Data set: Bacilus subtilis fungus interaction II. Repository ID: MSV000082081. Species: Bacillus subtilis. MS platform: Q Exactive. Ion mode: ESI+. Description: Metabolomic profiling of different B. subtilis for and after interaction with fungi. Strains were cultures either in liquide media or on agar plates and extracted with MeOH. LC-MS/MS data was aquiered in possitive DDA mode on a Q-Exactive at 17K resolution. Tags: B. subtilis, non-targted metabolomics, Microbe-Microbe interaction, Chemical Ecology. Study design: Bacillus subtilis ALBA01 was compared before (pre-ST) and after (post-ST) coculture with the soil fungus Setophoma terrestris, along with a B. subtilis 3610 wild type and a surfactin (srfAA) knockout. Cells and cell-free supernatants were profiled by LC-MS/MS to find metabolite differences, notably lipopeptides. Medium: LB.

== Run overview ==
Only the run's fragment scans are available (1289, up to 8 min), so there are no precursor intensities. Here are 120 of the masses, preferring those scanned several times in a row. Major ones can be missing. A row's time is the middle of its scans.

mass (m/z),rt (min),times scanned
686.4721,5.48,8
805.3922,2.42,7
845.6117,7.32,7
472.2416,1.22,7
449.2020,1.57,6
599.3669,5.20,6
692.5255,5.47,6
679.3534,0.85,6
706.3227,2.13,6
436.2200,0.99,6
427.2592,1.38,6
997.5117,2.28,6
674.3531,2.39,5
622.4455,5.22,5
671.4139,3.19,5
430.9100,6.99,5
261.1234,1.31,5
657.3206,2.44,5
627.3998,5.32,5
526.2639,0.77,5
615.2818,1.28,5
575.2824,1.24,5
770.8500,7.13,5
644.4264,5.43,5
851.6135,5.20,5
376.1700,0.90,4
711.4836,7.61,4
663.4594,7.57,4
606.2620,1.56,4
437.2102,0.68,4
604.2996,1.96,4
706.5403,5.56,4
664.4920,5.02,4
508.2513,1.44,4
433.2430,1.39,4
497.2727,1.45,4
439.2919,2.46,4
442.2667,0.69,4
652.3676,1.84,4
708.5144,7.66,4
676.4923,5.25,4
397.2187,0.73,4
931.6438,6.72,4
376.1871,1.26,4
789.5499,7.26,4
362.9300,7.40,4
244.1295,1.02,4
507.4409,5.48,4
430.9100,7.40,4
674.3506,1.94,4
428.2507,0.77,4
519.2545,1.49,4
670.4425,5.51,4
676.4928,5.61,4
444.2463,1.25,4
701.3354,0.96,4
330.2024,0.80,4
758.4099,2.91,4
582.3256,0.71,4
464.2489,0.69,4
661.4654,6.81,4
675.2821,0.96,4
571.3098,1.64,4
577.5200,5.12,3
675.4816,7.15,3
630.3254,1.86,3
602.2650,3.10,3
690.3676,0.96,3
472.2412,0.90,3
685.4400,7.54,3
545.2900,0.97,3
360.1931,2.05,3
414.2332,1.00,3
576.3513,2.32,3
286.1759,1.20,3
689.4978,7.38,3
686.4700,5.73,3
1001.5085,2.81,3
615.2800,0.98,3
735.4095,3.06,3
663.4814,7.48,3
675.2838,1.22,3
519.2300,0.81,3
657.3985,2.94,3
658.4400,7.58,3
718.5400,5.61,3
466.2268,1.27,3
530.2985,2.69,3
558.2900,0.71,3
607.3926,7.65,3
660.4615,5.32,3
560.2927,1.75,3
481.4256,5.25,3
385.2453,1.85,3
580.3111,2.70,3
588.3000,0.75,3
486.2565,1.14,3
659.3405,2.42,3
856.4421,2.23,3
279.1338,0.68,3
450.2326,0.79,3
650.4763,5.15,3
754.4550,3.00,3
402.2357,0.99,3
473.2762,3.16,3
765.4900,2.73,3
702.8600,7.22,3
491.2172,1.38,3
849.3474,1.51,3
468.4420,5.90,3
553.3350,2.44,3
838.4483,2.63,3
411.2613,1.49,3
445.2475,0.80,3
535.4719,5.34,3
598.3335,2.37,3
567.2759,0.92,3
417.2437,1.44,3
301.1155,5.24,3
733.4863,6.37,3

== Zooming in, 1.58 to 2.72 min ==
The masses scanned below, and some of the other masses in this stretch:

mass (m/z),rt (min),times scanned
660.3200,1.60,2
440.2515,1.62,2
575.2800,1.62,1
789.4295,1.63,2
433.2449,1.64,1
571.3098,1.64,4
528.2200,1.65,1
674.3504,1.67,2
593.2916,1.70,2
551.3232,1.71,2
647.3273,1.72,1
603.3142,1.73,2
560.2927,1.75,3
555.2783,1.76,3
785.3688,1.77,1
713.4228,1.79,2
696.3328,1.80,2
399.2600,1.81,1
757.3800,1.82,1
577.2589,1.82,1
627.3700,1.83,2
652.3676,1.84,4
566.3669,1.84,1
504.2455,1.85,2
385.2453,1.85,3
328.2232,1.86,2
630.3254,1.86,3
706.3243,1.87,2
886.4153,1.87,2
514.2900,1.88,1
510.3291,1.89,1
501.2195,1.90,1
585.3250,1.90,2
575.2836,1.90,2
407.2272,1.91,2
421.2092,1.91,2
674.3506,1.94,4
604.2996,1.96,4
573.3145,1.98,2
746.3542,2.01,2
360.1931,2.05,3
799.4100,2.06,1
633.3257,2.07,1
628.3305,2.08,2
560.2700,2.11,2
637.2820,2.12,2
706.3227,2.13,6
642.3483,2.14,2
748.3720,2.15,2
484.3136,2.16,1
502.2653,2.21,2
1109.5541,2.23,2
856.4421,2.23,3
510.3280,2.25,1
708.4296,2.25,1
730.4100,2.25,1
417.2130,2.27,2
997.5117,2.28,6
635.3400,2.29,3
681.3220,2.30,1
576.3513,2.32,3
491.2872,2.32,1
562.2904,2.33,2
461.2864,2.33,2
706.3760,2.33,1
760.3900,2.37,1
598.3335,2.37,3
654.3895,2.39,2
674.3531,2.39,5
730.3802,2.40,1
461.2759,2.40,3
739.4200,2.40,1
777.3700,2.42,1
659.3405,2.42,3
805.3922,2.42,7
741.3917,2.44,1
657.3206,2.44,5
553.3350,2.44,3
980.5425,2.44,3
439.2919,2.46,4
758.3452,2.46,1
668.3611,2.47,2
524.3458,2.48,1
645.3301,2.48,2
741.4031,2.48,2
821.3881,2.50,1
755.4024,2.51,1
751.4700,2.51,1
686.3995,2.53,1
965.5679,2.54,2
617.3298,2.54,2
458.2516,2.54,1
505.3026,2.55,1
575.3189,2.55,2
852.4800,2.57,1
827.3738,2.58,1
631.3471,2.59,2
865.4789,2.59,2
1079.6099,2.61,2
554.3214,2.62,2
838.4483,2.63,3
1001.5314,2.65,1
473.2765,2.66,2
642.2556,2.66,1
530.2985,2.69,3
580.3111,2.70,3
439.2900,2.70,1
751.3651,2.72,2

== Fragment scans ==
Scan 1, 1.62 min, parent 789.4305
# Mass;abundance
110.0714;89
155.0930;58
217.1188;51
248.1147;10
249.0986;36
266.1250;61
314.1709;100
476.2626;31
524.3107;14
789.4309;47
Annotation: Best ion formula, uncertain: C36H57N10O10+.
Fragment ions:
  789.4309 precursor
  249.0986 C11H13N4O3+
  248.1147 C11H14N5O2+
  155.0930 C6H11N4O+
  110.0714 C5H8N3+
Ranked candidates for C36H56N10O10 [M+H]+:
  CC(C)CC(NC(=O)C1CCCN1C(=O)C(CCC(N)=O)NC(=O)C(N)Cc1cnc[nH]1)C(=O)N1CCCC1C(=O)N1CCCC1C(=O)NC(C(=O)O)C(C)O (in silico) (0.08)
  CCC(C)C(NC(=O)C1CCCN1C(=O)C(CCC(N)=O)NC(=O)C(N)Cc1cnc[nH]1)C(=O)N1CCCC1C(=O)N1CCCC1C(=O)NC(C(=O)O)C(C)O (in silico) (0.03)
  other (0.89)

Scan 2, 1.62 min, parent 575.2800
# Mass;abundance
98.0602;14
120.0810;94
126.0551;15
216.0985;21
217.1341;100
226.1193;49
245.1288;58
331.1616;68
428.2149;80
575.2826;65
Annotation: [M+H]+ of C27H38N6O8; probably NC(=O)CCC(NC(=O)C1CCCN1C(=O)C1CCCN1C(=O)C(N)Cc1ccccc1)C(=O)NC(CO)C(=O)O or a near isomer.
Fragment ions:
  575.2826 precursor
  428.2149 C18H30N5O7+
  331.1616 C13H23N4O6+
  245.1288 C14H17N2O2+
  226.1193 C10H16N3O3+
  217.1341 C13H17N2O+
  216.0985 C8H14N3O4+
  126.0551 C6H8NO2+
  120.0810 C8H10N+
  98.0602 C5H8NO+

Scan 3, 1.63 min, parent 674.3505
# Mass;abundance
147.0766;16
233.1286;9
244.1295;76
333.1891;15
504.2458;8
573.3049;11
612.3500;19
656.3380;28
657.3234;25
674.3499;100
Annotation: Likely formula C30H49N7O9 ([M+Na]+, ion C30H49N7NaO9+). Likely class: Polypeptides. This ion alone may not settle the call.
Fragment ions:
  674.3499 precursor
  657.3234 C30H46N6NaO9+
  656.3380 C30H47N7NaO8+
  612.3500 C29H47N7NaO6+
  573.3049 C28H41N6O7+
  233.1286 C13H17N2O2+
  147.0766 C5H11N2O3+

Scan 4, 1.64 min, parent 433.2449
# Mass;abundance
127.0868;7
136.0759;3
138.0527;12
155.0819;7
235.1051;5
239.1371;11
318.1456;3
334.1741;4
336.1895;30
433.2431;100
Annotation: [M+Na]+ of C20H34N4O5; a weak lead is CC(C)C(N)C(=O)NC(C(=O)N1CCCC1C(=O)N1CCCC1C(=O)O)C(C)C or something close to it.
Fragment ions:
  433.2431 precursor
  336.1895 C15H27N3NaO4+
  334.1741 C15H25N3NaO4+
  239.1371 C10H20N2NaO3+
  155.0819 C7H11N2O2+
  138.0527 C5H9NNaO2+
  136.0759 C8H10NO+
  127.0868 C6H11N2O+

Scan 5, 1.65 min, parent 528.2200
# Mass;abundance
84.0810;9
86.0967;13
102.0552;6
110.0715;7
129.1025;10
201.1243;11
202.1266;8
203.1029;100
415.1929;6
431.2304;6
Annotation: Fragments with one fitting formula: 129.1025 C6H13N2O+, 102.0552 C4H8NO2+, 86.0967 C5H12N+, 84.0810 C5H10N+.

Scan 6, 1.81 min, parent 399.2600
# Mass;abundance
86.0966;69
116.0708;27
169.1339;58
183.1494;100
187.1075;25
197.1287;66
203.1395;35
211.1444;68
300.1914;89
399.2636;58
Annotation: Fragments with one fitting formula: 169.1339 C9H17N2O+, 116.0708 C5H10NO2+, 86.0966 C5H12N+. Tentative formulas, best first: C19H35N4O5+ 0.32.

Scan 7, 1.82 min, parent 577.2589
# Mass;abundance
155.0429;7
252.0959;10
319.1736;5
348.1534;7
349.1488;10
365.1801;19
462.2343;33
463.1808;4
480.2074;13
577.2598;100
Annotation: Best ion formula, uncertain: C24H38N6NaO9+.
Fragment ions:
  577.2598 precursor
  252.0959 C9H15N3NaO4+
  155.0429 C4H8N2NaO3+

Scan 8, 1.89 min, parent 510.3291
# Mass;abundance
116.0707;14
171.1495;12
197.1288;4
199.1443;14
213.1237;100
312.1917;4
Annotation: [M+H]+ of C25H43N5O6; probably CC(C)C(N)C(=O)NC(C(=O)NC(C(=O)N1CCCC1C(=O)N1CCCC1C(=O)O)C(C)C)C(C)C or a near isomer. Likely class: Polypeptides.
Fragment ions:
  213.1237 C10H17N2O3+
  199.1443 C10H19N2O2+
  197.1288 C10H17N2O2+
  171.1495 C9H19N2O+
  116.0707 C5H10NO2+

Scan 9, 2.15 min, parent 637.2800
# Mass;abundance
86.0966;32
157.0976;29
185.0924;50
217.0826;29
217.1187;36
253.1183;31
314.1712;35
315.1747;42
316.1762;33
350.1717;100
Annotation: Likely formula C28H40N6O11 ([M+H]+, ion C28H41N6O11+). A better scan would help confirm this.
Fragment ions:
  350.1717 C17H24N3O5+
  314.1712 C14H24N3O5+
  253.1183 C12H17N2O4+
  185.0924 C8H13N2O3+
  157.0976 C7H13N2O2+
  86.0966 C5H12N+

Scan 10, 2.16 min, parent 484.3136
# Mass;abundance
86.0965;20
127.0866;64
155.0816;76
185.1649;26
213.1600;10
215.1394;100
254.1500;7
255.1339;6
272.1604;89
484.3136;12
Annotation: Likely formula C23H41N5O6 ([M+H]+, ion C23H42N5O6+).
Fragment ions:
  484.3136 precursor
  272.1604 C12H22N3O4+
  255.1339 C12H19N2O4+
  254.1500 C12H20N3O3+
  215.1394 C10H19N2O3+
  213.1600 C11H21N2O2+
  185.1649 C10H21N2O+
  155.0816 C7H11N2O2+
  127.0866 C6H11N2O+
  86.0965 C5H12N+
Ranked candidates for C23H41N5O6 [M+H]+:
  CC(C)CC(NC(=O)C(N)C(C)C)C(=O)NCC(=O)N1CCCC1C(=O)NC(C(=O)O)C(C)C (0.47)
  CCC(C)C(NC(=O)C(N)C(C)C)C(=O)NCC(=O)N1CCCC1C(=O)NC(C(=O)O)C(C)C (in silico) (0.04)
  CCC(C)C(N)C(=O)NC(C(=O)NCC(=O)N1CCCC1C(=O)NC(C(=O)O)C(C)C)C(C)C (in silico) (0.04)
  other (0.45)

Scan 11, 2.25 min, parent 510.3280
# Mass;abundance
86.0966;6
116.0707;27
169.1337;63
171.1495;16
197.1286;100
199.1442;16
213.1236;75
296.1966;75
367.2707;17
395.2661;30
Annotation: Likely formula C25H43N5O6 ([M+H]+, ion C25H44N5O6+).
Fragment ions:
  395.2661 C20H35N4O4+
  367.2707 C19H35N4O3+
  296.1966 C15H26N3O3+
  213.1236 C10H17N2O3+
  199.1442 C10H19N2O2+
  197.1286 C10H17N2O2+
  171.1495 C9H19N2O+
  169.1337 C9H17N2O+
  116.0707 C5H10NO2+
  86.0966 C5H12N+
Ranked candidates for C25H43N5O6 [M+H]+:
  CC(C)C(N)C(=O)NC(C(=O)NC(C(=O)N1CCCC1C(=O)N1CCCC1C(=O)O)C(C)C)C(C)C (0.49)
  CC(C)C(N)C(=O)NC(C(=O)N1CCCC1C(=O)NC(C(=O)N1CCCC1C(=O)O)C(C)C)C(C)C (0.03)
  other (0.48)

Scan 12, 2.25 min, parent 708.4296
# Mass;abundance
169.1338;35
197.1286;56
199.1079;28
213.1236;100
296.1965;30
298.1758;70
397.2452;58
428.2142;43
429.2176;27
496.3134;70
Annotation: Likely formula C34H57N7O9 ([M+H]+, ion C34H58N7O9+).
Fragment ions:
  496.3134 C24H42N5O6+
  428.2142 C18H30N5O7+
  298.1758 C14H24N3O4+
  296.1965 C15H26N3O3+
  213.1236 C10H17N2O3+
  199.1079 C9H15N2O3+
  197.1286 C10H17N2O2+
  169.1338 C9H17N2O+
Ranked candidates for C34H57N7O9 [M+H]+:
  CC(C)C(NC(=O)C(NC(=O)C1CCCN1C(=O)C(N)C(C)O)C(C)C)C(=O)NC(C(=O)N1CCCC1C(=O)N1CCCC1C(=O)O)C(C)C (0.49)
  other (0.51)

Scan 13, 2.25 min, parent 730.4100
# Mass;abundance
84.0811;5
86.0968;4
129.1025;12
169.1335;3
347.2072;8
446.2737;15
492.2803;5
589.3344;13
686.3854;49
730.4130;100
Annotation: Comes out with scan 12, and together they fit one molecule, C34H57N7O9, as [M+H]+ there and [M+Na]+ here. The ion is then C34H57N7NaO9+.
Fragment ions:
  730.4130 precursor
  169.1335 C9H17N2O+
  129.1025 C6H13N2O+
  86.0968 C5H12N+
  84.0811 C5H10N+

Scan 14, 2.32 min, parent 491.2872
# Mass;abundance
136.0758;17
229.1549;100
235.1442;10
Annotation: The ion is C25H39N4O6+.
Fragment ions:
  235.1442 C13H19N2O2+
  229.1549 C11H21N2O3+
  136.0758 C8H10NO+

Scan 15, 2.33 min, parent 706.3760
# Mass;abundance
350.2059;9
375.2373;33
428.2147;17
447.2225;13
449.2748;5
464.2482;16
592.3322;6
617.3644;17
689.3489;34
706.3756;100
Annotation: Likely formula C31H53N7O10 ([M+Na]+, ion C31H53N7NaO10+).
Fragment ions:
  706.3756 precursor
  689.3489 C31H50N6NaO10+

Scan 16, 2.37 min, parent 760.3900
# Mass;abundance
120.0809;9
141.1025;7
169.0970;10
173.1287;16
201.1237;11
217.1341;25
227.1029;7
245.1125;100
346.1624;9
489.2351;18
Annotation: Likely formula C36H53N7O11 ([M+H]+, ion C36H54N7O11+).
Fragment ions:
  245.1125 C10H17N2O5+
  227.1029 C10H15N2O4+
  217.1341 C13H17N2O+
  201.1237 C9H17N2O3+
  173.1287 C8H17N2O2+
  169.0970 C8H13N2O2+
  141.1025 C7H13N2O+
  120.0809 C8H10N+

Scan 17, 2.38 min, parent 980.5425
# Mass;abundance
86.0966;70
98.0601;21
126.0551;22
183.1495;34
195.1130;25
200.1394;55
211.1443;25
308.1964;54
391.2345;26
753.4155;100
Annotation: Fragments with one fitting formula: 86.0966 C5H12N+.

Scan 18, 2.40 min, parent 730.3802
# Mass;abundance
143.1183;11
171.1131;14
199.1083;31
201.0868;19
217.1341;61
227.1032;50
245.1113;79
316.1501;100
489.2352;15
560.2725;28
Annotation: Likely formula C35H51N7O10 ([M+H]+, ion C35H52N7O10+).
Fragment ions:
  560.2725 C27H38N5O8+
  489.2352 C24H33N4O7+
  316.1501 C13H22N3O6+
  245.1113 C8H15N5O4+•
  217.1341 C13H17N2O+
  201.0868 C8H13N2O4+
  199.1083 C9H15N2O3+
  171.1131 C8H15N2O2+
  143.1183 C7H15N2O+

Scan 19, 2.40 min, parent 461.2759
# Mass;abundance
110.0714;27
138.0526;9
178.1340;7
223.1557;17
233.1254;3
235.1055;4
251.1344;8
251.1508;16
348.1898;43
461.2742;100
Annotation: Likely formula C22H38N4O5 ([M+Na]+, ion C22H38N4NaO5+). A better scan would help confirm this.
Fragment ions:
  461.2742 precursor
  348.1898 C16H27N3NaO4+
  251.1344 C8H19N4O5+
  235.1055 C10H16N2NaO3+
  223.1557 C11H19N4O+
  178.1340 C10H16N3+
  138.0526 C5H9NNaO2+
  110.0714 C5H8N3+
Ranked candidates for C22H38N4O5 [M+Na]+:
  CC(C)CC(N)C(=O)N1CCCC1C(=O)NC(CC(C)C)C(=O)N1CCCC1C(=O)O (in silico) (0.05)
  CCC(C)C(NC(=O)C1CCCN1C(=O)C(N)CC(C)C)C(=O)N1CCCC1C(=O)O (in silico) (0.04)
  CCC(C)C(N)C(=O)N1CCCC1C(=O)NC(CC(C)C)C(=O)N1CCCC1C(=O)O (in silico) (0.03)
  other (0.88)

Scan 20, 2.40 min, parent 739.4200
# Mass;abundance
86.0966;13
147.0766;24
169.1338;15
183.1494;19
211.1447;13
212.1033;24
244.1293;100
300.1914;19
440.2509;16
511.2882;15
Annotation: Fragments with one fitting formula: 147.0766 C5H11N2O3+, 86.0966 C5H12N+.

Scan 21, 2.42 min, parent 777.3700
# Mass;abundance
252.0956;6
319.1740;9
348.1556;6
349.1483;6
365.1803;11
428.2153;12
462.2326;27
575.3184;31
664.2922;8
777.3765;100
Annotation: Best ion formula, uncertain: C33H54N8NaO12+.
Fragment ions:
  777.3765 precursor
  252.0956 C9H15N3NaO4+

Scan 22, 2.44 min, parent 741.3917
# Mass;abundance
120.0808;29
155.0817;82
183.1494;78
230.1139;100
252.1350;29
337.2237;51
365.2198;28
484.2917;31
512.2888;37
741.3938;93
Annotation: Likely formula C36H52N8O9 ([M+H]+, ion C36H53N8O9+).
Fragment ions:
  741.3938 precursor
  252.1350 C12H18N3O3+
  183.1494 C10H19N2O+
  155.0817 C7H11N2O2+
  120.0808 C8H10N+
Ranked candidates for C36H52N8O9 [M+H]+:
  CCC(C)C(NC(=O)C1CCCN1C(=O)CNC(=O)C1CCCN1C(=O)C(N)Cc1ccccc1)C(=O)N1CCCC1C(=O)NC(CC(N)=O)C(=O)O (0.47)
  other (0.53)

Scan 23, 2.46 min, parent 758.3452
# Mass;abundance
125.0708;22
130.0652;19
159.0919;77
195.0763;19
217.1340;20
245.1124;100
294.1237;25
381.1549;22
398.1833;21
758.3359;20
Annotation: Likely formula C34H47N9O11 ([M+H]+, ion C34H48N9O11+). A better scan would help confirm this.
Fragment ions:
  294.1237 C17H16N3O2+
  217.1340 C13H17N2O+
  195.0763 C9H11N2O3+
  159.0919 C10H11N2+
  130.0652 C9H8N+
  125.0708 C6H9N2O+

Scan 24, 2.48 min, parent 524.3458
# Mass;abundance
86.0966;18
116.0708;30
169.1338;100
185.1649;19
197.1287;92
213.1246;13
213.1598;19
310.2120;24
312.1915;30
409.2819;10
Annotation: [M+H]+ of C26H45N5O6; a weak lead is CC(C)CC(NC(=O)C(N)C(C)C)C(=O)N1CCCC1C(=O)NC(C(=O)N1CCCC1C(=O)O)C(C)C or something close to it.
Fragment ions:
  409.2819 C21H37N4O4+
  312.1915 C15H26N3O4+
  310.2120 C16H28N3O3+
  213.1598 C11H21N2O2+
  213.1246 C10H17N2O3+
  197.1287 C10H17N2O2+
  185.1649 C10H21N2O+
  169.1338 C9H17N2O+
  116.0708 C5H10NO2+
  86.0966 C5H12N+

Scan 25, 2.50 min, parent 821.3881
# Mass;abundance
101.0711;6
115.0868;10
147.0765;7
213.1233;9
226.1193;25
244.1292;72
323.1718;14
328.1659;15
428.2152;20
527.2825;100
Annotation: Fragments with one fitting formula: 147.0765 C5H11N2O3+, 115.0868 C5H11N2O+, 101.0711 C4H9N2O+.

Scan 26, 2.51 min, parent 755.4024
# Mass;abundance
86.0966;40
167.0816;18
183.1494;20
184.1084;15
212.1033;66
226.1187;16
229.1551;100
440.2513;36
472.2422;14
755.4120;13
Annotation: Fragments with one fitting formula: 86.0966 C5H12N+.

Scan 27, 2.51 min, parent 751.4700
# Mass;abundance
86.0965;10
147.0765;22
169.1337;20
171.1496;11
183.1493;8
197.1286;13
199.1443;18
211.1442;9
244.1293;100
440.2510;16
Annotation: Likely formula C36H62N8O9 ([M+H]+, ion C36H63N8O9+). Likely class: Carboxylic acids and derivatives.
Fragment ions:
  440.2510 C20H34N5O6+
  244.1293 C10H18N3O4+
  211.1442 C11H19N2O2+
  199.1443 C10H19N2O2+
  197.1286 C10H17N2O2+
  183.1493 C10H19N2O+
  171.1496 C9H19N2O+
  169.1337 C9H17N2O+
  147.0765 C5H11N2O3+
  86.0965 C5H12N+

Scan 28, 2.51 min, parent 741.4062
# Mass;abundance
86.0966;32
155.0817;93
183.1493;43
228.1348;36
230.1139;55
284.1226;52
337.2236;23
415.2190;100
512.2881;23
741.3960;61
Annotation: Fragments with one fitting formula: 86.0966 C5H12N+.

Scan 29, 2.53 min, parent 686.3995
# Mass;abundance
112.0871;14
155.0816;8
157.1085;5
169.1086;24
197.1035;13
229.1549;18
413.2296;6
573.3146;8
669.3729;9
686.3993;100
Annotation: [M+H]+ of C33H51N9O7; a weak lead is CCC(C)C(NC(=O)C1CCCN1C(=O)C(Cc1ccccc1)NC(=O)C1CCCN1C(=O)CNC(=O)C(N)CCCNC(=N)N)C(=O)O or something close to it.
Fragment ions:
  686.3993 precursor
  669.3729 C33H49N8O7+
  573.3146 C27H41N8O6+
  229.1549 C11H21N2O3+
  197.1035 C8H13N4O2+
  169.1086 C7H13N4O+
  157.1085 C6H13N4O+
  155.0816 C7H11N2O2+
  112.0871 C5H10N3+

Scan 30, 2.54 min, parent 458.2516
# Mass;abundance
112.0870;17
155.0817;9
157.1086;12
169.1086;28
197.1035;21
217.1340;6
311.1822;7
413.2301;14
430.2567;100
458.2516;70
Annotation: Best ion formula, uncertain: C22H32N7O4+.
Fragment ions:
  458.2516 precursor
  430.2567 C21H32N7O3+
  413.2301 C21H29N6O3+
  311.1822 C13H23N6O3+
  217.1340 C13H17N2O+
  197.1035 C8H13N4O2+
  169.1086 C7H13N4O+
  157.1086 C6H13N4O+
  155.0817 C7H11N2O2+
  112.0870 C5H10N3+
Ranked candidates for C22H31N7O4 [M+H]+:
  N=C(N)NCCCC1NC(=O)CNC(=O)C2CCCN2C(=O)C(Cc2ccccc2)NC1=O (in silico) (0.08)
  N=C(N)NCCCC1NC(=O)C(Cc2ccccc2)NC(=O)C2CCCN2C(=O)CNC1=O (in silico) (0.04)
  other (0.88)

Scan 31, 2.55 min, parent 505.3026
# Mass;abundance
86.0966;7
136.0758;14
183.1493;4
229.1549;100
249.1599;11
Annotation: [M+H]+ of C26H40N4O6; a weak lead is CCC(C)C(NC(=O)C1CCCN1C(=O)C(NC(=O)C(N)Cc1ccc(O)cc1)C(C)CC)C(=O)O or something close to it.
Fragment ions:
  249.1599 C14H21N2O2+
  229.1549 C11H21N2O3+
  183.1493 C10H19N2O+
  136.0758 C8H10NO+
  86.0966 C5H12N+
Ranked candidates for C26H40N4O6 [M+H]+:
  CCC(C)C(NC(=O)C1CCCN1C(=O)C(NC(=O)C(N)Cc1ccc(O)cc1)C(C)CC)C(=O)O (0.38)
  CCC(C)C(NC(=O)C1CCCN1C(=O)C(CC(C)C)NC(=O)C(N)Cc1ccc(O)cc1)C(=O)O (in silico) (0.03)
  CCC(C)C(NC(=O)C(N)Cc1ccc(O)cc1)C(=O)N1CCCC1C(=O)NC(CC(C)C)C(=O)O (in silico) (0.03)
  other (0.56)

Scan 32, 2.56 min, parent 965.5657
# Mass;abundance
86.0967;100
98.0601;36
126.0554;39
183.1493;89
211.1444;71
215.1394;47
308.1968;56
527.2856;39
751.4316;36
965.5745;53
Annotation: Fragments with one fitting formula: 126.0554 C6H8NO2+, 86.0967 C5H12N+.

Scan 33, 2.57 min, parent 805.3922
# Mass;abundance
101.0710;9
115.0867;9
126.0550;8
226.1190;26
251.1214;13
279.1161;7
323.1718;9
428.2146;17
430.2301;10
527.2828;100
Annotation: Likely formula C37H56N8O10S ([M+H]+, ion C37H57N8O10S+).
Fragment ions:
  226.1190 C10H16N3O3+
  126.0550 C6H8NO2+
  115.0867 C5H11N2O+
  101.0710 C4H9N2O+
Ranked candidates for C37H56N8O10S [M+H]+:
  CSCCC(N)C(=O)NC(Cc1ccccc1)C(=O)N1CCCC1C(=O)N1CCCC1C(=O)NC(CCC(N)=O)C(=O)NC(CO)C(=O)NC(C(=O)O)C(C)C (in silico) (0.19)
  other (0.81)

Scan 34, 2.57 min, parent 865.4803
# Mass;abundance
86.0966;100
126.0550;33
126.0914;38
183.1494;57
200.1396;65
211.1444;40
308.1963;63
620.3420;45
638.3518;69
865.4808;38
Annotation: Fragments with one fitting formula: 86.0966 C5H12N+.

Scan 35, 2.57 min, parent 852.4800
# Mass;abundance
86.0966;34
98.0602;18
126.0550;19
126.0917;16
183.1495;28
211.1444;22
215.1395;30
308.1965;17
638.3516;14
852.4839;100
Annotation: Best ion formula, uncertain: C39H66N9O12+.
Fragment ions:
  852.4839 precursor
  308.1965 C16H26N3O3+
  215.1395 C10H19N2O3+
  211.1444 C11H19N2O2+
  183.1495 C10H19N2O+
  126.0917 C7H12NO+
  126.0550 C6H8NO2+
  98.0602 C5H8NO+
  86.0966 C5H12N+

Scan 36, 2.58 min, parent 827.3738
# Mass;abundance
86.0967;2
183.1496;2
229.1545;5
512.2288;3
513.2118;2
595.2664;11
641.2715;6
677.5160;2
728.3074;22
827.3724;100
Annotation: Likely formula C37H56N8O10S ([M+Na]+, ion C37H56N8NaO10S+). This ion alone may not settle the call.
Fragment ions:
  827.3724 precursor
  229.1545 C11H21N2O3+
  183.1496 C10H19N2O+
  86.0967 C5H12N+

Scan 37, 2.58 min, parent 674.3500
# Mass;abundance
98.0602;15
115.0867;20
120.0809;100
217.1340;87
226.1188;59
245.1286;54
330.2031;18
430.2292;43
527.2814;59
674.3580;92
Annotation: Fragments with one fitting formula: 120.0809 C8H10N+, 115.0867 C5H11N2O+, 98.0602 C5H8NO+.

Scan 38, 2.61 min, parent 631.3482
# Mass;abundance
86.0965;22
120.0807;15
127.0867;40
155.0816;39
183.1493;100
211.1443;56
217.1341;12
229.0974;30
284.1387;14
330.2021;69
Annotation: Likely formula C31H46N6O8 ([M+H]+, ion C31H47N6O8+). Likely class: Polypeptides.
Fragment ions:
  330.2021 C15H28N3O5+
  284.1387 C16H18N3O2+
  229.0974 C13H13N2O2+
  217.1341 C13H17N2O+
  211.1443 C11H19N2O2+
  183.1493 C10H19N2O+
  155.0816 C7H11N2O2+
  127.0867 C6H11N2O+
  120.0807 C8H10N+
  86.0965 C5H12N+

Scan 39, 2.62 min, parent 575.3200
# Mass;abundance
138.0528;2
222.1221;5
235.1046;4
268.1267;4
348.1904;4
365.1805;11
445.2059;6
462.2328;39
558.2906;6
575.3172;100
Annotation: Likely formula C26H44N6O7 ([M+Na]+, ion C26H44N6NaO7+).
Fragment ions:
  575.3172 precursor
  558.2906 C26H41N5NaO7+
  445.2059 C20H30N4NaO6+
  222.1221 C9H17N3NaO2+
  138.0528 C5H9NNaO2+
Ranked candidates for C26H44N6O7 [M+Na]+:
  CCC(C)C(NC(=O)C(N)CC(N)=O)C(=O)N1CCCC1C(=O)N1CCCC1C(=O)NC(CC(C)C)C(=O)O (0.43)
  CCC(C)C(NC(=O)C1CCCN1C(=O)C1CCCN1C(=O)C(NC(=O)C(N)CC(N)=O)C(C)CC)C(=O)O (in silico) (0.03)
  other (0.54)

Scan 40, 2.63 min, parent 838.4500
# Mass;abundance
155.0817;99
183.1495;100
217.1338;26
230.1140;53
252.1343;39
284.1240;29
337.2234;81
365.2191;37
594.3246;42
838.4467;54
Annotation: Likely formula C41H59N9O10 ([M+H]+, ion C41H60N9O10+). Likely class: Peptidomimetics.
Fragment ions:
  838.4467 precursor
  284.1240 C12H18N3O5+
  252.1343 C12H18N3O3+
  217.1338 C13H17N2O+
  183.1495 C10H19N2O+
  155.0817 C7H11N2O2+
Ranked candidates for C41H59N9O10 [M+H]+:
  CCC(C)C(NC(=O)C1CCCN1C(=O)CNC(=O)C1CCCN1C(=O)C(Cc1ccccc1)NC(=O)C1CCCN1)C(=O)N1CCCC1C(=O)NC(CC(N)=O)C(=O)O (0.45)
  CC(C)CC(NC(=O)C1CCCN1C(=O)CNC(=O)C1CCCN1C(=O)C(Cc1ccccc1)NC(=O)C1CCCN1)C(=O)N1CCCC1C(=O)NC(CC(N)=O)C(=O)O (in silico) (0.04)
  other (0.51)

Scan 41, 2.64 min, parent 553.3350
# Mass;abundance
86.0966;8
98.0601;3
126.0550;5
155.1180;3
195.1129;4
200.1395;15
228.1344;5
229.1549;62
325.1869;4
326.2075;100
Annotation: Likely formula C26H44N6O7 ([M+H]+, ion C26H45N6O7+). Likely class: Polypeptides.
Fragment ions:
  326.2075 C16H28N3O4+
  229.1549 C11H21N2O3+
  228.1344 C10H18N3O3+
  200.1395 C9H18N3O2+
  126.0550 C6H8NO2+
  86.0966 C5H12N+
Ranked candidates for C26H44N6O7 [M+H]+:
  CCC(C)C(NC(=O)C(N)CC(N)=O)C(=O)N1CCCC1C(=O)N1CCCC1C(=O)NC(CC(C)C)C(=O)O (0.47)
  other (0.53)

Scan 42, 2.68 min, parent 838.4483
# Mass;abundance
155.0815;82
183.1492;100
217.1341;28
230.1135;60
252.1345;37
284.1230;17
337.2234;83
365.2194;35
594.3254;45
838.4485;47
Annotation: Likely formula C41H59N9O10 ([M+H]+, ion C41H60N9O10+).
Fragment ions:
  838.4485 precursor
  252.1345 C12H18N3O3+
  230.1135 C9H16N3O4+
  217.1341 C13H17N2O+
  183.1492 C10H19N2O+
  155.0815 C7H11N2O2+
Ranked candidates for C41H59N9O10 [M+H]+:
  CCC(C)C(NC(=O)C1CCCN1C(=O)CNC(=O)C1CCCN1C(=O)C(Cc1ccccc1)NC(=O)C1CCCN1)C(=O)N1CCCC1C(=O)NC(CC(N)=O)C(=O)O (0.45)
  CC(C)CC(NC(=O)C1CCCN1C(=O)CNC(=O)C1CCCN1C(=O)C(Cc1ccccc1)NC(=O)C1CCCN1)C(=O)N1CCCC1C(=O)NC(CC(N)=O)C(=O)O (in silico) (0.04)
  other (0.51)

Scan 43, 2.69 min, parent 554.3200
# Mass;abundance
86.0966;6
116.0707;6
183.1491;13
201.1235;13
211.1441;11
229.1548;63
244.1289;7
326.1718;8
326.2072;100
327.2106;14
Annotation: Likely formula C26H43N5O8 ([M+H]+, ion C26H44N5O8+).
Fragment ions:
  326.2072 C16H28N3O4+
  326.1718 C15H24N3O5+
  244.1289 C10H18N3O4+
  229.1548 C11H21N2O3+
  211.1441 C11H19N2O2+
  201.1235 C9H17N2O3+
  183.1491 C10H19N2O+
  116.0707 C5H10NO2+
  86.0966 C5H12N+
Ranked candidates for C26H43N5O8 [M+H]+:
  CCC(C)C(NC(=O)C1CCCN1C(=O)C1CCCN1C(=O)C(NC(=O)C(N)CC(=O)O)C(C)CC)C(=O)O (in silico) (0.08)
  CCC(C)C(NC(=O)C(N)CC(=O)O)C(=O)N1CCCC1C(=O)N1CCCC1C(=O)NC(CC(C)C)C(=O)O (in silico) (0.03)
  other (0.89)

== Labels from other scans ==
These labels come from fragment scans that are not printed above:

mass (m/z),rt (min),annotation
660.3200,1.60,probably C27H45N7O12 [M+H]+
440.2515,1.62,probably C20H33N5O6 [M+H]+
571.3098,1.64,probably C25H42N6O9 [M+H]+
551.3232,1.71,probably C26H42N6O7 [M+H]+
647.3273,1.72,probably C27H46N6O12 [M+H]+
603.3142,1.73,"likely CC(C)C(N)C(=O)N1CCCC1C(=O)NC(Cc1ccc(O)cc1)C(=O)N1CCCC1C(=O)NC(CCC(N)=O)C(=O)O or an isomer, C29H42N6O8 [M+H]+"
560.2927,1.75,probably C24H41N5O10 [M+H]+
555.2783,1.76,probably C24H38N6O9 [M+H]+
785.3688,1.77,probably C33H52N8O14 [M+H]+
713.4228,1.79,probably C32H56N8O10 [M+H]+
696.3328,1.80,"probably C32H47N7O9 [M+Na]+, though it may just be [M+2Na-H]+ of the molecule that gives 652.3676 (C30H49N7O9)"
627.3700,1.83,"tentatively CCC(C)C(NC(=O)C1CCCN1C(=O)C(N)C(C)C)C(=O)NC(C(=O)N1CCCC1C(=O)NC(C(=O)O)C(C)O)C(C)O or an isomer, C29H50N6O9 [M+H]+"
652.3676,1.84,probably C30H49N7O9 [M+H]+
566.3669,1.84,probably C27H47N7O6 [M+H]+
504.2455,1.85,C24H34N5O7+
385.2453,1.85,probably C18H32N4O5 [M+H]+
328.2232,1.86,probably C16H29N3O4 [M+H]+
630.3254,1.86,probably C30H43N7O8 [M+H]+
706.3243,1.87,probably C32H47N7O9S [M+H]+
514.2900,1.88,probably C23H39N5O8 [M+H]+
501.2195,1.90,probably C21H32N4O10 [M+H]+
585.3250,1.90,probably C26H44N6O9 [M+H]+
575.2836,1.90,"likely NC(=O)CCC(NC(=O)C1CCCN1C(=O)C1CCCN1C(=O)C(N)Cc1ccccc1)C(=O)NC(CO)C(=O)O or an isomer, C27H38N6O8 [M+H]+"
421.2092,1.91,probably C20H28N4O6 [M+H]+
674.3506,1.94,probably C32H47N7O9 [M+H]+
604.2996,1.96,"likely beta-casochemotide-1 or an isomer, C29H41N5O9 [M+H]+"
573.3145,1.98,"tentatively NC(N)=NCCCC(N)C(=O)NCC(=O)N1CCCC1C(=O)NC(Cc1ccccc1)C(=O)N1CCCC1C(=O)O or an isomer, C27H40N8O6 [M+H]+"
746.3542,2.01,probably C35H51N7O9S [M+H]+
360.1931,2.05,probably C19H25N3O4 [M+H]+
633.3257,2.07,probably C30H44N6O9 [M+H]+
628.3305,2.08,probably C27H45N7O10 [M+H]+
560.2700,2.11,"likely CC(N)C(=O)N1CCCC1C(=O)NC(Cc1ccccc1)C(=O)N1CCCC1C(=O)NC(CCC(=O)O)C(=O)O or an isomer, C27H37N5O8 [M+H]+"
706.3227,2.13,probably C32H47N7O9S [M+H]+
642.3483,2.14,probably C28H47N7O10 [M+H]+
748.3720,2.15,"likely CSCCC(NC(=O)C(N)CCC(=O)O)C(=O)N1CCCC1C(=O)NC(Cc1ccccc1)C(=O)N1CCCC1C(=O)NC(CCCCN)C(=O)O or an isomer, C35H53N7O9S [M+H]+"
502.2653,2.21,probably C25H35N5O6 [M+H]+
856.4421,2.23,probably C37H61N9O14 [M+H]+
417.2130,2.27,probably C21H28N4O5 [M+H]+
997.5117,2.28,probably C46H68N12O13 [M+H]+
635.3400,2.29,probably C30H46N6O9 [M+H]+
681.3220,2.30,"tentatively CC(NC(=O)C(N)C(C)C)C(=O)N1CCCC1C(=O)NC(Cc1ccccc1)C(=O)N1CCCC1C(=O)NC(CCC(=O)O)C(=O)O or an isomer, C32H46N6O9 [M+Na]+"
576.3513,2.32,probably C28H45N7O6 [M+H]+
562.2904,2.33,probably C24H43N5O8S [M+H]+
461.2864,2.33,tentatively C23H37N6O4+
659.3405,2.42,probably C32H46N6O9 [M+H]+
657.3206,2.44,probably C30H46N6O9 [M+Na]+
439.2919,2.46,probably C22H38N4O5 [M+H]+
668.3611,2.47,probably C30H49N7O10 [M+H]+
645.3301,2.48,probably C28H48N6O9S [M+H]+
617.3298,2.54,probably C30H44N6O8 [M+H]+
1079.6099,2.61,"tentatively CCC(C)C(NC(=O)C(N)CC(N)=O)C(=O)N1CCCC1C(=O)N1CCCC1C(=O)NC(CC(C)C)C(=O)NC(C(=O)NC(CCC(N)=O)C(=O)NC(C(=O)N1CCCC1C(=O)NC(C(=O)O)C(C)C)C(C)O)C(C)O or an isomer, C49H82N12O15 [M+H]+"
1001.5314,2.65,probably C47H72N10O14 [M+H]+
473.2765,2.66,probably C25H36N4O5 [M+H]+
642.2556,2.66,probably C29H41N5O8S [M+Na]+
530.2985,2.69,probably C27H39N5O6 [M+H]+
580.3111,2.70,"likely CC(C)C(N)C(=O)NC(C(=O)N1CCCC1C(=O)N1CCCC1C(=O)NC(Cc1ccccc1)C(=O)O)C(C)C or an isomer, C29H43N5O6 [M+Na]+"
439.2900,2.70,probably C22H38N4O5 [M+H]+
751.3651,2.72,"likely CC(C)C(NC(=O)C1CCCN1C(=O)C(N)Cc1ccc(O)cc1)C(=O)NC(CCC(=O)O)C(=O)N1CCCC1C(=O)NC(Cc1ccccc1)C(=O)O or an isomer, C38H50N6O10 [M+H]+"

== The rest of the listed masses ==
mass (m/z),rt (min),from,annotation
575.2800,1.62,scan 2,"likely NC(=O)CCC(NC(=O)C1CCCN1C(=O)C1CCCN1C(=O)C(N)Cc1ccccc1)C(=O)NC(CO)C(=O)O or an isomer, C27H38N6O8 [M+H]+"
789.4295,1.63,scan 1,tentatively C36H57N10O10+
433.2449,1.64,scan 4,"tentatively CC(C)C(N)C(=O)NC(C(=O)N1CCCC1C(=O)N1CCCC1C(=O)O)C(C)C or an isomer, C20H34N4O5 [M+Na]+"
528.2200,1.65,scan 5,unknown
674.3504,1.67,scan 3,probably C30H49N7O9 [M+Na]+
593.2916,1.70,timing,probably [M+Na]+ of the molecule that gives 571.3098 (C25H42N6O9)
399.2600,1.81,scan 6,unknown
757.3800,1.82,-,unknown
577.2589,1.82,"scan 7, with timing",probably [M+Na]+ of the molecule that gives 555.2783 (C24H38N6O9)
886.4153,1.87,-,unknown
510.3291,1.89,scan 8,"likely CC(C)C(N)C(=O)NC(C(=O)NC(C(=O)N1CCCC1C(=O)N1CCCC1C(=O)O)C(C)C)C(C)C or an isomer, C25H43N5O6 [M+H]+"
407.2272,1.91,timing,probably [M+Na]+ of the molecule that gives 385.2453 (C18H32N4O5)
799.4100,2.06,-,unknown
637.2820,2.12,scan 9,probably C28H40N6O11 [M+H]+
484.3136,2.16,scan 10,probably C23H41N5O6 [M+H]+
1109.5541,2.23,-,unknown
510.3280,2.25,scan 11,probably C25H43N5O6 [M+H]+
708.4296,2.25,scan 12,probably C34H57N7O9 [M+H]+
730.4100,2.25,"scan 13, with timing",probably [M+Na]+ of the molecule that gives 708.4296 (C34H57N7O9)
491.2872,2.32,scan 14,C25H39N4O6+
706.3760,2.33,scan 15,probably C31H53N7O10 [M+Na]+
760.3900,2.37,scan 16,probably C36H53N7O11 [M+H]+
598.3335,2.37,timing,probably [M+Na]+ of the molecule that gives 576.3513 (C28H45N7O6)
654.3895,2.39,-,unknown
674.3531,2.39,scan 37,unknown
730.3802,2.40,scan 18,probably C35H51N7O10 [M+H]+
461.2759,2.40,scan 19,probably C22H38N4O5 [M+Na]+
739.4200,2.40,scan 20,unknown
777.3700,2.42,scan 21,tentatively C33H54N8NaO12+
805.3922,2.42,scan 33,probably C37H56N8O10S [M+H]+
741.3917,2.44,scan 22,probably C36H52N8O9 [M+H]+
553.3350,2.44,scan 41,probably C26H44N6O7 [M+H]+
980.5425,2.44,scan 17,unknown
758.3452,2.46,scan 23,probably C34H47N9O11 [M+H]+
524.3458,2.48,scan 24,"tentatively CC(C)CC(NC(=O)C(N)C(C)C)C(=O)N1CCCC1C(=O)NC(C(=O)N1CCCC1C(=O)O)C(C)C or an isomer, C26H45N5O6 [M+H]+"
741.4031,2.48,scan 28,unknown
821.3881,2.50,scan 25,unknown
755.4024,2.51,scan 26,unknown
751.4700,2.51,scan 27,probably C36H62N8O9 [M+H]+
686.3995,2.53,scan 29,"tentatively CCC(C)C(NC(=O)C1CCCN1C(=O)C(Cc1ccccc1)NC(=O)C1CCCN1C(=O)CNC(=O)C(N)CCCNC(=N)N)C(=O)O or an isomer, C33H51N9O7 [M+H]+"
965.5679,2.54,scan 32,unknown
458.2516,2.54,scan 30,tentatively C22H32N7O4+
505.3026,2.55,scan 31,"tentatively CCC(C)C(NC(=O)C1CCCN1C(=O)C(NC(=O)C(N)Cc1ccc(O)cc1)C(C)CC)C(=O)O or an isomer, C26H40N4O6 [M+H]+"
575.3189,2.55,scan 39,probably C26H44N6O7 [M+Na]+
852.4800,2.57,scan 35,tentatively C39H66N9O12+
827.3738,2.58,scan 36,probably C37H56N8O10S [M+Na]+
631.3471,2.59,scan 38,probably C31H46N6O8 [M+H]+
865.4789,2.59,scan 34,unknown
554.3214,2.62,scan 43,probably C26H43N5O8 [M+H]+
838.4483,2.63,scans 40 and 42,probably C41H59N9O10 [M+H]+

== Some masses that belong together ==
- At 1.64 min, 2 masses probably come from one molecule, C25H42N6O9: 571.3098 [M+H]+ and 593.2916 [M+Na]+.
- At 1.76 min, 2 masses probably come from one molecule, C24H38N6O9: 555.2783 [M+H]+ and 577.2589 [M+Na]+.
- At 1.85 min, 2 masses probably come from one molecule, C18H32N4O5: 385.2453 [M+H]+ and 407.2272 [M+Na]+.
- At 2.25 min, 2 masses probably come from one molecule, C34H57N7O9: 708.4296 [M+H]+ and 730.4100 [M+Na]+.
- At 2.32 min, 2 masses probably come from one molecule, C28H45N7O6: 576.3513 [M+H]+ and 598.3335 [M+Na]+.